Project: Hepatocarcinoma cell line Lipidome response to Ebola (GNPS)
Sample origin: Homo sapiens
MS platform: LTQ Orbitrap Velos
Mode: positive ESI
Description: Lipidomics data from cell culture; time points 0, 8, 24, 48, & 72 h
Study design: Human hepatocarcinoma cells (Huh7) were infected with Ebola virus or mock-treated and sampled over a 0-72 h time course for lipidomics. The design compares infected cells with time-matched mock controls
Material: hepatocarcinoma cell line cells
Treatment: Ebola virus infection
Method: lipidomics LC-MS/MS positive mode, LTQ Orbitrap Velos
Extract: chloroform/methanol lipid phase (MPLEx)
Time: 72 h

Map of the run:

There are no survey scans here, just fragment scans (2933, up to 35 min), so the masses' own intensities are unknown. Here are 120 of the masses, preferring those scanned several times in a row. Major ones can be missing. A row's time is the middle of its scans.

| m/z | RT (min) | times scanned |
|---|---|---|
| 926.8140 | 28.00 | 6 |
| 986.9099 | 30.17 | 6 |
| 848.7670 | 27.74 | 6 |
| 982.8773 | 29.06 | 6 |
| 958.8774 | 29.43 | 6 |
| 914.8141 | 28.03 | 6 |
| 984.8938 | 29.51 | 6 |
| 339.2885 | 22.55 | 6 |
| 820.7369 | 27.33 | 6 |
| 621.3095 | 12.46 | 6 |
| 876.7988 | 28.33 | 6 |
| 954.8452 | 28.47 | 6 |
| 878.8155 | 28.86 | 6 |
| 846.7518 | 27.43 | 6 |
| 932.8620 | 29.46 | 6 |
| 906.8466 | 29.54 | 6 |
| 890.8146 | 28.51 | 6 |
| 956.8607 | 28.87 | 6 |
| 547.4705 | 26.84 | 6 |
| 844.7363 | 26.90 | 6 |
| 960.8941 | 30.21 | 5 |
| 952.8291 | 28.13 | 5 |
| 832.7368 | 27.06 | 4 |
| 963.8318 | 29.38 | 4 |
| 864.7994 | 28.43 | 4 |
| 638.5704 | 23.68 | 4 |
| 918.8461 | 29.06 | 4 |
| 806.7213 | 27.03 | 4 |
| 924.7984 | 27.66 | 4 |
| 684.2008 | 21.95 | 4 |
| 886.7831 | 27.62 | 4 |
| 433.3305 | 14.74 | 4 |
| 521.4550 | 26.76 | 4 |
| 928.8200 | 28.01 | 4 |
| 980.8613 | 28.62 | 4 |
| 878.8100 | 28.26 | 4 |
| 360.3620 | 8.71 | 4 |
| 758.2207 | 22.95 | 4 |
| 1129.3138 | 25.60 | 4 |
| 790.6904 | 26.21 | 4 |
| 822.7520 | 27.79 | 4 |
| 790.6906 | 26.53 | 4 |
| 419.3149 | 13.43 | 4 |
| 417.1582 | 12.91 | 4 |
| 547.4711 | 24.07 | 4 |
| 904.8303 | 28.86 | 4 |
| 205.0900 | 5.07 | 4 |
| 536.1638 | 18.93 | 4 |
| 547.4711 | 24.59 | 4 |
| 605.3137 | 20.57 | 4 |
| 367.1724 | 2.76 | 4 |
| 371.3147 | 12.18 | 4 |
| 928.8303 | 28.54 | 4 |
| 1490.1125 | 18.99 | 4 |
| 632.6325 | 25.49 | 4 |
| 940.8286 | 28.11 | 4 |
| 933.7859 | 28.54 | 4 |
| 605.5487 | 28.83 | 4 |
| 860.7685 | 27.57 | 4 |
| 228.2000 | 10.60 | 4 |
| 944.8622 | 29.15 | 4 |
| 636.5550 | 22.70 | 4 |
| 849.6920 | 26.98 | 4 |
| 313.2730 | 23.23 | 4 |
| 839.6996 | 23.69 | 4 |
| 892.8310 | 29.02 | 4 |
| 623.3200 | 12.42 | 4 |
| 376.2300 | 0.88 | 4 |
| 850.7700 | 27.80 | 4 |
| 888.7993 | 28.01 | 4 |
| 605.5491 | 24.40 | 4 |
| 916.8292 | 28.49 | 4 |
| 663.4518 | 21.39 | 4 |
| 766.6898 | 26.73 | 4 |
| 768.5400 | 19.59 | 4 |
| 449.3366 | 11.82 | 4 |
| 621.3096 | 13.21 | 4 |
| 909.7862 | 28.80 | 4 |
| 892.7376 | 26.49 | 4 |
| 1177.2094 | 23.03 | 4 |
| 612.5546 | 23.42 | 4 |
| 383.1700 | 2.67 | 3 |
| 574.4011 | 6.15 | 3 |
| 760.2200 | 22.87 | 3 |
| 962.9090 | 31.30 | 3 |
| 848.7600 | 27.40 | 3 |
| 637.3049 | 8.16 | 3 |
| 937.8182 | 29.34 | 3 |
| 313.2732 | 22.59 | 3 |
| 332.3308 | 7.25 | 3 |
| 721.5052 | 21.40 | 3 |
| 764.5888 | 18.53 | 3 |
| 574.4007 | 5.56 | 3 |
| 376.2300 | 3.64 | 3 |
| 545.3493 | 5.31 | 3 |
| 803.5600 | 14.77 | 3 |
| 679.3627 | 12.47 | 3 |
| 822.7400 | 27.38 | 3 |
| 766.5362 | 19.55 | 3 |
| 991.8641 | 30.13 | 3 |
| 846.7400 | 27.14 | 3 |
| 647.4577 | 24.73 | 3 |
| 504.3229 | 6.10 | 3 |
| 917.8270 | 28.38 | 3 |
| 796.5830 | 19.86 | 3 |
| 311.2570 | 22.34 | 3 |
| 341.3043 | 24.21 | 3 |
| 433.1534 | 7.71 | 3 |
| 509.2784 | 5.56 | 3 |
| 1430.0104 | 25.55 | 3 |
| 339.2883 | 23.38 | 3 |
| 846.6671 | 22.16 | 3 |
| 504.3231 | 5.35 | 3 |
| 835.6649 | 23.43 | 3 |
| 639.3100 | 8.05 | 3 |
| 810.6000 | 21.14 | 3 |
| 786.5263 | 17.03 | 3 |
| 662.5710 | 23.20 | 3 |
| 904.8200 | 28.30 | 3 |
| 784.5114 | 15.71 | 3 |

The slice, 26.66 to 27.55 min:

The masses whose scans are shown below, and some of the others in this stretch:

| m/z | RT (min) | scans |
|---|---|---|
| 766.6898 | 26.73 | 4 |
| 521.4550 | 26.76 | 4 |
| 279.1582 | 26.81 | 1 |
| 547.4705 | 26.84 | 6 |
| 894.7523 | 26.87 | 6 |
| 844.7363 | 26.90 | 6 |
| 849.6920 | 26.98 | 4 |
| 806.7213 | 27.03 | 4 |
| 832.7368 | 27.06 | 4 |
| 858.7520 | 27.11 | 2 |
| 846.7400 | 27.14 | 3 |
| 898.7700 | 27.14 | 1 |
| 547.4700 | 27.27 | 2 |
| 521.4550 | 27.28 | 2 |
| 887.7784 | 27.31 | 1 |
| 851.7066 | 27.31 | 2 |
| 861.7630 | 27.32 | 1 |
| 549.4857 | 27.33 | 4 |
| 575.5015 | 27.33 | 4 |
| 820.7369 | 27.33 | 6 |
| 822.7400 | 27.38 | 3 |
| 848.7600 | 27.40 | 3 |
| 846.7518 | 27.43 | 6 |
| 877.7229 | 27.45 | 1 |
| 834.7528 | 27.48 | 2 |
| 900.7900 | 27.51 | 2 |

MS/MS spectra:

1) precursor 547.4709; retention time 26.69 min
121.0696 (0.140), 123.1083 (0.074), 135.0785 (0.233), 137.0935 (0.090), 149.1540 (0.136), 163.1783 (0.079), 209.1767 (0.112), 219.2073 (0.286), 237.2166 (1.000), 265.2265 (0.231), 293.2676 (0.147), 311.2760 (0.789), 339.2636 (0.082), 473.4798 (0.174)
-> Ion formula probably C35H63O4+. This scan alone may not settle the call. Much of the strong signal is not assigned to this ion.

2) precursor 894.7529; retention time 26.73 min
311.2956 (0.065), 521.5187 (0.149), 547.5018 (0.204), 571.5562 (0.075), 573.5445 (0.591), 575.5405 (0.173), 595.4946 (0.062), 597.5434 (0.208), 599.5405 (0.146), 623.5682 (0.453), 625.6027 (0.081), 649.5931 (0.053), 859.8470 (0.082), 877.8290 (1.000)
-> Ion formula probably C57H100NO6+.

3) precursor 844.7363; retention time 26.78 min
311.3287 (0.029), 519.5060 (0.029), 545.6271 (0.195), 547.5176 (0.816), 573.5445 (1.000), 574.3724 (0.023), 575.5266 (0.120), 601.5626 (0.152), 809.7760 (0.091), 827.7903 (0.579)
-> Ion formula probably C53H98NO6+.

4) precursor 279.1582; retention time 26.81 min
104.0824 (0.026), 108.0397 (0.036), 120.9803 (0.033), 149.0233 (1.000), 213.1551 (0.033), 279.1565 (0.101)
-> Likely formula C16H22O4 ([M+H]+, ion C16H23O4+). Estimated probability 0.77. Class: Benzene and substituted derivatives.
Possible structures for C16H22O4 [M+H]+ (probability):
  Dibutyl phthalate, CCCCOC(=O)c1ccccc1C(=O)OCCCC: 0.27
  Diisobutyl phthalate, CC(C)COC(=O)c1ccccc1C(=O)OCC(C)C: 0.07
  Octyl hydrogen phthalate, CCCCCCCCOC(=O)c1ccccc1C(=O)O: 0.07
  none of these: 0.59
Fragment ions:
  m/z 279.1565 precursor
  m/z 149.0233 C8H5O3+

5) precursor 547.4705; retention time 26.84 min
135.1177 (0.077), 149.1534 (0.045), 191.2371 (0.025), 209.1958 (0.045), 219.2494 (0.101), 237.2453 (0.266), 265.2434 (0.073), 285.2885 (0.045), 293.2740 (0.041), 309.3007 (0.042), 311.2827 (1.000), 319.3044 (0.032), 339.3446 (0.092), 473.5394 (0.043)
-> Composition C35H63O4+; not identified further. This scan alone may not settle the call. Much of the strong signal is not assigned to this ion.

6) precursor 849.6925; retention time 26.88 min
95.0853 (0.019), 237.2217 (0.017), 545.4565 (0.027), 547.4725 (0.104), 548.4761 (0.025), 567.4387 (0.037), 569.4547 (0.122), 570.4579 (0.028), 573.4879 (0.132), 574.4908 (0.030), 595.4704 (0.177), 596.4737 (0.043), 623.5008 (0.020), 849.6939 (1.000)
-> Ion formula probably C53H94NaO6+.
Fragment ions:
  m/z 849.6939 precursor
  m/z 623.5008 C39H68NaO4+
  m/z 573.4879 C37H65O4+
  m/z 547.4725 C35H63O4+
  m/z 545.4565 C35H61O4+
  m/z 237.2217 C16H29O+
  m/z 95.0853 C7H11+

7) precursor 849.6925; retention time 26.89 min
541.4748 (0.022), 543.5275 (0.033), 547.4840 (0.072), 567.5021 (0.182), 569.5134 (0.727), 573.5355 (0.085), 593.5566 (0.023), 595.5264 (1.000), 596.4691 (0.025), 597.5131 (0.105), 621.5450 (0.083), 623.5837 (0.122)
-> Ion formula probably C53H94NaO6+.
Fragment ions:
  m/z 595.5264 C35H72NaO5+
  m/z 569.5134 C35H69O5+
  m/z 547.4840 C37H64NaO+

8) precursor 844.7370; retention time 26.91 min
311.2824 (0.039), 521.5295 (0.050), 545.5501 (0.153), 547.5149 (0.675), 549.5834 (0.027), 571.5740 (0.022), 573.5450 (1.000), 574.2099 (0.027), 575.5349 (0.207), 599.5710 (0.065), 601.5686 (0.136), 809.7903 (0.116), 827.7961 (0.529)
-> Ion formula probably C53H98NO6+.

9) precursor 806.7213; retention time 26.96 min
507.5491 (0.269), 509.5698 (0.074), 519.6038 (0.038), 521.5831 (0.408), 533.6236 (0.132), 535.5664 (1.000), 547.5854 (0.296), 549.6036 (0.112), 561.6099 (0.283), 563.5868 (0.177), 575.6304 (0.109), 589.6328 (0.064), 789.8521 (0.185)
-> Ion formula probably C50H96NO6+. This scan alone may not settle the call.

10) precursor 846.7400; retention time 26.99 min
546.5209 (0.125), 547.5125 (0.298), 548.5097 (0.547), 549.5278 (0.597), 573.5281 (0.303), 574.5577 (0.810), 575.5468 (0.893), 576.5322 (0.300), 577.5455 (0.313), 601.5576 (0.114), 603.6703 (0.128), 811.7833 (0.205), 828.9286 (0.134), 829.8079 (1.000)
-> Ion formula probably C53H98NO6+. The selected precursor is its M+2 isotope peak.

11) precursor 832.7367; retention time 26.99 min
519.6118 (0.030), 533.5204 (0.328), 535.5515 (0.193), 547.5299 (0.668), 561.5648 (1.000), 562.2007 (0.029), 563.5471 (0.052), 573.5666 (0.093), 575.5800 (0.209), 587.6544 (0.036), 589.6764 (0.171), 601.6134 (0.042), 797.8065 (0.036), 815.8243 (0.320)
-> Ion formula probably C52H98NO6+. This scan alone may not settle the call.

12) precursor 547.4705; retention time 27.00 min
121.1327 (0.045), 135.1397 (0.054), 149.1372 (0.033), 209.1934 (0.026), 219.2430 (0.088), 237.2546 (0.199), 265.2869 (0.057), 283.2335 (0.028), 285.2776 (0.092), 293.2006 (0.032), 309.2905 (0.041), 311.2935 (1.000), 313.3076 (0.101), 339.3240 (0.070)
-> Ion formula probably C35H63O4+. Estimated probability 0.57.
Fragment ions:
  m/z 311.2935 C20H39O2+

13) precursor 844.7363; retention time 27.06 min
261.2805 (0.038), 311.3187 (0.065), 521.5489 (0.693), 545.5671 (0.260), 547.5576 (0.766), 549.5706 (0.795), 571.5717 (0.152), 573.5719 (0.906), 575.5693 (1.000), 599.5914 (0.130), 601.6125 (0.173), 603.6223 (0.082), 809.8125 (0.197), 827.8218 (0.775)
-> Ion formula probably C53H98NO6+.

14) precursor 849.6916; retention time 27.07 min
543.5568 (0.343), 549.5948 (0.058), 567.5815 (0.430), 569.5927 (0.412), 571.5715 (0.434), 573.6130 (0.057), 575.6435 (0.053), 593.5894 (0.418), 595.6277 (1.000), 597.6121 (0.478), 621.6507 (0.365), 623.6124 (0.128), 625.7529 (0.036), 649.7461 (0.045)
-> Composition C53H94NaO6+; not identified further. This scan alone may not settle the call.

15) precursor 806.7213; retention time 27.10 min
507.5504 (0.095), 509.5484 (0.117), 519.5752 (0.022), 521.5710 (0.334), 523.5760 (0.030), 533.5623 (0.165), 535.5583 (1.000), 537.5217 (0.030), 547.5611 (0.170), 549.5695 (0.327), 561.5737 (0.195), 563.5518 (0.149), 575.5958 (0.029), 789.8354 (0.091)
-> Ion formula probably C50H96NO6+. This scan alone may not settle the call.

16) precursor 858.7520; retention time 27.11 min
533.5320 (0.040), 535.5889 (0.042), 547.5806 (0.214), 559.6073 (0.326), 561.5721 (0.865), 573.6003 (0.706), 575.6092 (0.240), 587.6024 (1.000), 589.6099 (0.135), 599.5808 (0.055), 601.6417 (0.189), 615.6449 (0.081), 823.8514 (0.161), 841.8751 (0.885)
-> Ion formula probably C54H100NO6+.

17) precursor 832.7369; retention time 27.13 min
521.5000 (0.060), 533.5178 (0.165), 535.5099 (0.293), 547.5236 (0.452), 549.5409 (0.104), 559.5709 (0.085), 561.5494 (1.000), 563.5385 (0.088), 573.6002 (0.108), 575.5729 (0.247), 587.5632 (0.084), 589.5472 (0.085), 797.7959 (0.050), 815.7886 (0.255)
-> Ion formula probably C52H98NO6+. This scan alone may not settle the call. Estimated probability 0.83.
Fragment ions:
  m/z 563.5385 C37H71O3+
  m/z 535.5099 C35H67O3+

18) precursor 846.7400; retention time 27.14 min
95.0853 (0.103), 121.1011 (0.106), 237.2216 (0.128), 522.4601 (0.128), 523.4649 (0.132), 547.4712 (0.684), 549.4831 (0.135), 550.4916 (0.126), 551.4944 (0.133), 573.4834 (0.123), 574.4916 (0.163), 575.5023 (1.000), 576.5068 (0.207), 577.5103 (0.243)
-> Ion formula probably C53H98NO6+. The selected precursor is its M+2 isotope peak. Estimated probability 0.53.

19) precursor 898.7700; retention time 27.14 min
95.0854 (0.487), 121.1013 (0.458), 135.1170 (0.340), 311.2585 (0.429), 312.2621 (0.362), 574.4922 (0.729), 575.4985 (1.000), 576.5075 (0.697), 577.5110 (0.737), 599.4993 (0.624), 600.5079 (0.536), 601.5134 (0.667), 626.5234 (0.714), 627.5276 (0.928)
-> Low-mass fragments fit 135.1170 C10H15+, 121.1013 C9H13+, 95.0854 C7H11+. No confident formula. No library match.

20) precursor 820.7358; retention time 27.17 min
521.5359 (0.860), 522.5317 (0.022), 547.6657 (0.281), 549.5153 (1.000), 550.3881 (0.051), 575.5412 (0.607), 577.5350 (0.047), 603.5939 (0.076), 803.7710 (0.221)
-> Ion formula probably C51H98NO6+. This scan alone may not settle the call.

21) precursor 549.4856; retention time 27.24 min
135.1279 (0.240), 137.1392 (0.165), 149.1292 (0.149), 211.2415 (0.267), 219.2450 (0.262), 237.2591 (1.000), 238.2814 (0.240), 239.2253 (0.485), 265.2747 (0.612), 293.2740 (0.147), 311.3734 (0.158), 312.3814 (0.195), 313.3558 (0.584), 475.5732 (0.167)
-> Ion formula probably C35H65O4+. This scan alone may not settle the call. Much of the strong signal is not assigned to this ion.

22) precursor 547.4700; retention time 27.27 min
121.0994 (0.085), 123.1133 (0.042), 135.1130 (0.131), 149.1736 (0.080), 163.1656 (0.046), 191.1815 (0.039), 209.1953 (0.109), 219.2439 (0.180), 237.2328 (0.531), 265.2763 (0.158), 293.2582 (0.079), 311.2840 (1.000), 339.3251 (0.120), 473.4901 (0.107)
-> Composition C35H63O4+; not identified further. This scan alone may not settle the call. Much of the strong signal is not assigned to this ion.

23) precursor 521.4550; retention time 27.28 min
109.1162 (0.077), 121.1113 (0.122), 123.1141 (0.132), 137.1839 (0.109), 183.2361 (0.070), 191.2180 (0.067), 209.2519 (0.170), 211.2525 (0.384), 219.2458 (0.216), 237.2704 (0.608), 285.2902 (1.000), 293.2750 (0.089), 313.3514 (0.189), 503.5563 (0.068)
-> Composition C33H61O4+; not identified further. This scan alone may not settle the call. Much of the strong signal is not assigned to this ion.

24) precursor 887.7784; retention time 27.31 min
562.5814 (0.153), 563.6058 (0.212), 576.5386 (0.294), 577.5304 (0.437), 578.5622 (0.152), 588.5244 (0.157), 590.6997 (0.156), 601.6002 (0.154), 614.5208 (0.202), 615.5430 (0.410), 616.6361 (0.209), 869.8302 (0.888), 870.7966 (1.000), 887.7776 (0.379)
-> Ion formula probably C55H103N2O6+. Another ion of the same compound would help confirm this.

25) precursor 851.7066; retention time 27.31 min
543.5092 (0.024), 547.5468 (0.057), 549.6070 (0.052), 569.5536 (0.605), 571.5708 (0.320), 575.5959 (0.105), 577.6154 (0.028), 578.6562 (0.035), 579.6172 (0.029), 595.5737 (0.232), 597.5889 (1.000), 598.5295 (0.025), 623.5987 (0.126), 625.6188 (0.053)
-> Composition C53H96NaO6+; not identified further. This scan alone may not settle the call.

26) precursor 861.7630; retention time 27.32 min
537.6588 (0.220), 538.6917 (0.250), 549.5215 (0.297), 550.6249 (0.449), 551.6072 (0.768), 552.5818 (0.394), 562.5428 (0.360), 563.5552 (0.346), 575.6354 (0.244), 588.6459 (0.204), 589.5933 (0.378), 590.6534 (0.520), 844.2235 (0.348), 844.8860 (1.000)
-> Composition C53H101N2O6+; not identified further. Another ion of the same compound would help confirm this.

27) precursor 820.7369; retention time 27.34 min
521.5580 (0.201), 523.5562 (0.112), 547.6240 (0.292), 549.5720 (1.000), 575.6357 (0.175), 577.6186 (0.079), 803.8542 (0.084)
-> Ion formula probably C51H98NO6+. This scan alone may not settle the call.

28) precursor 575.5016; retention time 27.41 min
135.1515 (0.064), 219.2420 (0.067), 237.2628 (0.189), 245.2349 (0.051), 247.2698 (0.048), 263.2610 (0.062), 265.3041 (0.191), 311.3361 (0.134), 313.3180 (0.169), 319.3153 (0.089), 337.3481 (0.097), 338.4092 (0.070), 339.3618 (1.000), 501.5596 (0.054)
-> Ion formula probably C37H67O4+. Estimated probability 0.54.
Fragment ions:
  m/z 339.3618 C23H47O+

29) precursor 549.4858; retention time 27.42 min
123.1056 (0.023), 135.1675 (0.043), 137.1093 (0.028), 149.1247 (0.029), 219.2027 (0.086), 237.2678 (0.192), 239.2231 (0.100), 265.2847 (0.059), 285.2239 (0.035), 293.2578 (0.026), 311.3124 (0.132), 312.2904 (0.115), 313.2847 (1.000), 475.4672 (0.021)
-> Composition C35H65O4+; not identified further. This scan alone may not settle the call. Much of the strong signal is not assigned to this ion.

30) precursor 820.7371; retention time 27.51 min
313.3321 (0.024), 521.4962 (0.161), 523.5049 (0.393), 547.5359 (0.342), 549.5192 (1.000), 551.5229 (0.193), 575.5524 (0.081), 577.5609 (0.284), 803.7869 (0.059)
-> Ion formula probably C51H98NO6+. This scan alone may not settle the call.

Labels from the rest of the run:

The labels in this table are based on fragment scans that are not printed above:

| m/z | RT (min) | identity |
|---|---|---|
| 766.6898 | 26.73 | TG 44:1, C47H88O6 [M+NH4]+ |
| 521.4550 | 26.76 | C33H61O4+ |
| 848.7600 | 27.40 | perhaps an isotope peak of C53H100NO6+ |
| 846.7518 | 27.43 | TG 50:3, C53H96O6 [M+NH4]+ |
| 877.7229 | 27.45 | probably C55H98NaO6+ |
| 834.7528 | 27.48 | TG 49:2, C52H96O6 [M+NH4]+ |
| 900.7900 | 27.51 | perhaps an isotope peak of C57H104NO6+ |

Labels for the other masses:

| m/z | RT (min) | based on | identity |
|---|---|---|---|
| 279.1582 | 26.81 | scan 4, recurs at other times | probably C16H22O4 [M+H]+ (perhaps background, or a peak's tail) |
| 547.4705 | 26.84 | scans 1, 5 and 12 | tentatively C35H63O4+ (the spectrum may be mixed) |
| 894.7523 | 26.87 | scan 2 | tentatively C57H100NO6+ |
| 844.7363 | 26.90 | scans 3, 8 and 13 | tentatively C53H98NO6+ |
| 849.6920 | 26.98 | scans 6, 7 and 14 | tentatively C53H94NaO6+ |
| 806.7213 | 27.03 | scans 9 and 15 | tentatively C50H96NO6+ |
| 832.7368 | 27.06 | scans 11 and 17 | tentatively C52H98NO6+ |
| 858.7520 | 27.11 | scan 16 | tentatively C54H100NO6+ |
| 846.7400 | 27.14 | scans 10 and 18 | perhaps an isotope peak of C53H98NO6+ |
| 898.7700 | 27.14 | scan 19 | unknown |
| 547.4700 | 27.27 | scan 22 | probably C35H63O4+ (the spectrum may be mixed) |
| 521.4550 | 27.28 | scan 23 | probably C33H61O4+ (the spectrum may be mixed) |
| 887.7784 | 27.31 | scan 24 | tentatively C55H103N2O6+ |
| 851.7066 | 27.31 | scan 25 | probably C53H96NaO6+ |
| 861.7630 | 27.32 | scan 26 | probably C53H101N2O6+ |
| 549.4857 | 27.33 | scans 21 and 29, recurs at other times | tentatively C35H65O4+ (the spectrum may be mixed) (perhaps background, or a peak's tail) |
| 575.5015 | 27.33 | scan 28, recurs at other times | tentatively C37H67O4+ (perhaps background, or a peak's tail) |
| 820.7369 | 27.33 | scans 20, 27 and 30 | tentatively C51H98NO6+ |
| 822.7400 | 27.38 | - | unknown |